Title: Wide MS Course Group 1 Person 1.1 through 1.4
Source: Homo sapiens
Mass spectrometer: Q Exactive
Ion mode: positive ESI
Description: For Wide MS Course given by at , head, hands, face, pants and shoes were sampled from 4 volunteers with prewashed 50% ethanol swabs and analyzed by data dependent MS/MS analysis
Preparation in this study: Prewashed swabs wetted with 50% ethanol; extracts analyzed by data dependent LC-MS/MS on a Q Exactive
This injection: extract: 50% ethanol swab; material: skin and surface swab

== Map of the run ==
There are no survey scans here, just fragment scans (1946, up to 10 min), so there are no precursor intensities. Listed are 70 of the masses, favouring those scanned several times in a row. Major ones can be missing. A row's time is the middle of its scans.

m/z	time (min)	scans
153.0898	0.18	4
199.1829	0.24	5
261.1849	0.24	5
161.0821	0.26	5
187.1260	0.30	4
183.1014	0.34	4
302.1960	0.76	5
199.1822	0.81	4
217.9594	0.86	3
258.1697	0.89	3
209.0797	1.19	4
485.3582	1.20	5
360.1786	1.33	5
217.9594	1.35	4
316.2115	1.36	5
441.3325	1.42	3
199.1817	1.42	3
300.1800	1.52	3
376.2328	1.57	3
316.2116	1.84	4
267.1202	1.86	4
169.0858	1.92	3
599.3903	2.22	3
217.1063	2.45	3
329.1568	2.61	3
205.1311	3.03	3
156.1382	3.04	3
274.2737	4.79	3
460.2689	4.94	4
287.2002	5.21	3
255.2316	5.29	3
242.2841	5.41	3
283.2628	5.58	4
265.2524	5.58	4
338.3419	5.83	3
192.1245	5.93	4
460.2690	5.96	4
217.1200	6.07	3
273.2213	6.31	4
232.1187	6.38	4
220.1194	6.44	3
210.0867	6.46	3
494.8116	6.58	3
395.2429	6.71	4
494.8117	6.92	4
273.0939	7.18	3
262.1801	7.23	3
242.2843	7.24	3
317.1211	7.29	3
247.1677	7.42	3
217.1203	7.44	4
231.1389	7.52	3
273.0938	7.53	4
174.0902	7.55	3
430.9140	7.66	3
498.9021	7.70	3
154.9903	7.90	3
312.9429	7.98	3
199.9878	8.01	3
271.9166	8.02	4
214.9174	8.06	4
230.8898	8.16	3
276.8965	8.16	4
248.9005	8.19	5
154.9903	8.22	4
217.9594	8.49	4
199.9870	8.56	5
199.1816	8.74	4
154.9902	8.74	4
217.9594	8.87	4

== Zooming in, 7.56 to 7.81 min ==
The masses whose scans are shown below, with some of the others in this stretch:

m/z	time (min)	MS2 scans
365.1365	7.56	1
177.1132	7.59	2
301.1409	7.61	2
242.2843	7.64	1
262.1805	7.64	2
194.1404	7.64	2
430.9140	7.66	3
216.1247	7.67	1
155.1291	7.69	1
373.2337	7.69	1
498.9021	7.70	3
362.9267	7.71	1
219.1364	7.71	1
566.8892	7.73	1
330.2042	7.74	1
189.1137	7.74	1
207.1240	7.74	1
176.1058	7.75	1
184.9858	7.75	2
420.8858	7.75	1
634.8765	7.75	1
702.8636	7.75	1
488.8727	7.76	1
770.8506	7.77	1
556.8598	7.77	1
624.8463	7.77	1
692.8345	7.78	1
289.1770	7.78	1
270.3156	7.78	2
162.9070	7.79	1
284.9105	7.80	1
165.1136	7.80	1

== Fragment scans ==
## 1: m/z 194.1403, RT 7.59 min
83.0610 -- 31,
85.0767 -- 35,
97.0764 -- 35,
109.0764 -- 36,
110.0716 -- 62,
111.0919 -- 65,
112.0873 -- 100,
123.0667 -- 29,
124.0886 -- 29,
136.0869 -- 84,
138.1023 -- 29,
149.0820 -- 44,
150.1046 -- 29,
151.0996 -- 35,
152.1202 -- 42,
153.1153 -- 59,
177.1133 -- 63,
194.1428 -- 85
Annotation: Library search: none. Formula candidates: C9H16N5+ 0.79. The first would be C9H15N5 as [M+H]+. If C9H16N5+: fragment formulas: 149.0820 C7H9N4+, 138.1023 C7H12N3+, 136.0869 C7H10N3+, 123.0667 C5H7N4+, 112.0873 C5H10N3+, 111.0919 C6H11N2+, 110.0716 C5H8N3+, 109.0764 C6H9N2+, 97.0764 C5H9N2+, 85.0767 C4H9N2+, 83.0610 C4H7N2+. Losses from the precursor: NH3 to 177.1133, C2H7N to 149.0820.

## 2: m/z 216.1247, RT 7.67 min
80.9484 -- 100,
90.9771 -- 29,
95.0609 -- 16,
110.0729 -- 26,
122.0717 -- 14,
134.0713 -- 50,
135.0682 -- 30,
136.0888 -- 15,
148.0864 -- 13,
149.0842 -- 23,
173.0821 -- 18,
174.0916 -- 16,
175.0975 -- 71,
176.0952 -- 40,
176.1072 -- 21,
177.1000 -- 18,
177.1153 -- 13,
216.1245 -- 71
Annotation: Ion formula probably C11H14N5+. Another ion of the same compound would help confirm this. Much of the strong signal is not assigned to this ion.

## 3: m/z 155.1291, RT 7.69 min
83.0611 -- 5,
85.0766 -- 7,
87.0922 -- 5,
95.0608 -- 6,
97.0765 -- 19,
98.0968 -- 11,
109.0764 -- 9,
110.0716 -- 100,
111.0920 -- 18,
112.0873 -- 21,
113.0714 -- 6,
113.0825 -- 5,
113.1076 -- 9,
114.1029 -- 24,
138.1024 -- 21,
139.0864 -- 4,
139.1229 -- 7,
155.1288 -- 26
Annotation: Ion C7H15N4+, likely [M+H]+ of C7H14N4; structure open. Estimated probability 0.70.
Peak formulas, by exact mass:
- 155.1288 C7H15N4+ precursor
- 138.1024 C7H12N3+ (NH3 lost)
- 114.1029 C5H12N3+ (C2H3N lost)
- 113.1076 C6H13N2+ (CH2N2 lost)
- 113.0825 C4H9N4+ (C3H6 lost)
- 112.0873 C5H10N3+ (C2H5N lost)
- 111.0920 C6H11N2+ (CH4N2 lost)
- 110.0716 C5H8N3+ (C2H7N lost)
- 109.0764 C6H9N2+ (CH6N2 lost)
- 98.0968 C6H12N+ (CH3N3 lost)
- 97.0765 C5H9N2+ (C2H6N2 lost)
- 95.0608 C5H7N2+ (C2H8N2 lost)
- 87.0922 C4H11N2+ (C3H4N2 lost)
- 85.0766 C4H9N2+ (C3H6N2 lost)
- 83.0611 C4H7N2+ (C3H8N2 lost)

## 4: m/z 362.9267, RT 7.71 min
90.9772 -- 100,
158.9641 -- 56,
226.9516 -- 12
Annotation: Reads as salt cluster ion. Estimated probability 0.94.

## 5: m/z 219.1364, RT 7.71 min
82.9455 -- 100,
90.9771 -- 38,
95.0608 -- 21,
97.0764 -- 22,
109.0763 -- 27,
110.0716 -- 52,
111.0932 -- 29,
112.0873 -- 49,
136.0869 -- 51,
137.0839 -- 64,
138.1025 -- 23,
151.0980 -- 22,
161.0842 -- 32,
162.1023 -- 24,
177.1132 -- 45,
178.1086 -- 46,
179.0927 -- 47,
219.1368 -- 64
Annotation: Possibly a dimer of the ion at 110.0716. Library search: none. No confident formula. Fragments with one fitting formula: 151.0980 C7H11N4+, 138.1025 C7H12N3+, 136.0869 C7H10N3+, 112.0873 C5H10N3+, 110.0716 C5H8N3+, 97.0764 C5H9N2+.

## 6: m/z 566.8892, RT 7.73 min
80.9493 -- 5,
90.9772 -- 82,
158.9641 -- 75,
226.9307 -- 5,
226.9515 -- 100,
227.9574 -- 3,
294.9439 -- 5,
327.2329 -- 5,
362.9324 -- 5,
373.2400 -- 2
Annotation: Reads as salt cluster ion. Estimated probability 0.80.

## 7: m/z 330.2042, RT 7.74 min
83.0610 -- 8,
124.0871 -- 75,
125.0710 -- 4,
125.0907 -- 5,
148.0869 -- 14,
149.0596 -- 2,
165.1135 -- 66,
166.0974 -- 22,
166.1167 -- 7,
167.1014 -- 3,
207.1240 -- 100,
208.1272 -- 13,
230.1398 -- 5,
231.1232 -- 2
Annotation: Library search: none. No confident formula. Fragments with one fitting formula: 166.0974 C8H12N3O+, 124.0871 C6H10N3+, 83.0610 C4H7N2+.

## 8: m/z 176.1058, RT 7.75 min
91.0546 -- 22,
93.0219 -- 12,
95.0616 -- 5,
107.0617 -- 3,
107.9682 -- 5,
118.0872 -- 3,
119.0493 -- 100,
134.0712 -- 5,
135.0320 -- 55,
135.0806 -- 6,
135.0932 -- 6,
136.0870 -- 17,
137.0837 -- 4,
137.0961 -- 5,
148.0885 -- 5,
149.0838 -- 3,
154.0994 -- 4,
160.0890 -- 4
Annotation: Ion C11H14NO+, likely [M+H]+ of C11H13NO; structure open. Estimated probability 0.75.
Peak formulas, by exact mass:
- 137.0961 C9H13O+ (C2HN lost)
- 135.0806 C9H11O+ (C2H3N lost)
- 119.0493 C8H7O+ (C3H7N lost)
- 93.0219 C5H3NO+•
- 91.0546 C7H7+ (C4H7NO lost)

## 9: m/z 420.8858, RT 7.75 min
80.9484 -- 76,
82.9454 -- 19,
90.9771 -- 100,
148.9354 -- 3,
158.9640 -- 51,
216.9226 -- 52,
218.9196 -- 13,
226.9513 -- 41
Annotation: Reads as inorganic or metal-containing ion. Estimated probability 0.80.

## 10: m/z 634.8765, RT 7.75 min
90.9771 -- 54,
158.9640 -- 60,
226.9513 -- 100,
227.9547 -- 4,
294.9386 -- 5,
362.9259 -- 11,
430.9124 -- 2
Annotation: Reads as salt cluster ion. Estimated probability 0.80.

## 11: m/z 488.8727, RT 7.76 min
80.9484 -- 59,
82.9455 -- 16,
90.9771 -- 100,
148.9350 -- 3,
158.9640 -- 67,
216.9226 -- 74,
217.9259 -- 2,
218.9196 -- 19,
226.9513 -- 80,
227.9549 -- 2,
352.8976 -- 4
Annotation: Reads as inorganic or metal-containing ion. Estimated probability 0.80.

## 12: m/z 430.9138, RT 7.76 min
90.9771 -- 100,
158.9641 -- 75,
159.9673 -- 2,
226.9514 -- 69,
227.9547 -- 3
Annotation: Reads as salt cluster ion. Estimated probability 0.84.

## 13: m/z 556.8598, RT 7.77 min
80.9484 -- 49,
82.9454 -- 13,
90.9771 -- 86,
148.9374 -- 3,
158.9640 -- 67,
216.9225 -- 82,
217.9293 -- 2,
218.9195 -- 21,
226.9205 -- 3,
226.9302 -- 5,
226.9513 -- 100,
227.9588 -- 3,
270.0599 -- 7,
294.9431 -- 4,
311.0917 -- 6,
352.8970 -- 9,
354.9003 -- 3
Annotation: Reads as inorganic or metal-containing ion. Estimated probability 0.80.

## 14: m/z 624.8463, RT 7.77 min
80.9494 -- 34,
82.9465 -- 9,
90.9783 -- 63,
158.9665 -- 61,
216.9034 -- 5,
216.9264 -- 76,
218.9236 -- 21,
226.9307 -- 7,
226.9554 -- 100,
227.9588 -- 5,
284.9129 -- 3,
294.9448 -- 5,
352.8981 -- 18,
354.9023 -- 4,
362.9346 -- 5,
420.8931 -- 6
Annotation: Reads as inorganic or metal-containing ion. Estimated probability 0.80.

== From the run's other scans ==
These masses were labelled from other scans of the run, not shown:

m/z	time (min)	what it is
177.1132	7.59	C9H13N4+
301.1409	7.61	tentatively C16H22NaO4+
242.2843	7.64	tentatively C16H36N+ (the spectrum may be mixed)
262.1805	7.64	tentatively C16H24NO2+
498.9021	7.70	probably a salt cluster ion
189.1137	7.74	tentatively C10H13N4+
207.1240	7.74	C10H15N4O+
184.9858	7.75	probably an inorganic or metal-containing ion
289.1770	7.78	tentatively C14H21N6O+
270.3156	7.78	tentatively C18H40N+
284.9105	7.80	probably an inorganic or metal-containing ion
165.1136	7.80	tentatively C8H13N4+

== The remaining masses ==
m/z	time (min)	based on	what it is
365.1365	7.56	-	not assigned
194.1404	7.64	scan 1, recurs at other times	not assigned (perhaps background, or a peak's tail)
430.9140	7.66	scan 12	probably a salt cluster ion
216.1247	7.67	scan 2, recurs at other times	tentatively C11H14N5+ (the spectrum may be mixed) (perhaps background, or a peak's tail)
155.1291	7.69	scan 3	probably C7H14N4 [M+H]+
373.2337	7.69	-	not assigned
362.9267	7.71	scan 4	probably a salt cluster ion
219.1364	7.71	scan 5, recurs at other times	not assigned (perhaps background, or a peak's tail)
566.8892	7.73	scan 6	probably a salt cluster ion
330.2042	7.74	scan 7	not assigned
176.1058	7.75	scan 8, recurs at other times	probably C11H13NO [M+H]+ (perhaps background, or a peak's tail)
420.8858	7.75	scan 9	probably an inorganic or metal-containing ion
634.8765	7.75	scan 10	probably a salt cluster ion
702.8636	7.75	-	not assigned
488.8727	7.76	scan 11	probably an inorganic or metal-containing ion
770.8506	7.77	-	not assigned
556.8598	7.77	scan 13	probably an inorganic or metal-containing ion
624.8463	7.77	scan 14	probably an inorganic or metal-containing ion
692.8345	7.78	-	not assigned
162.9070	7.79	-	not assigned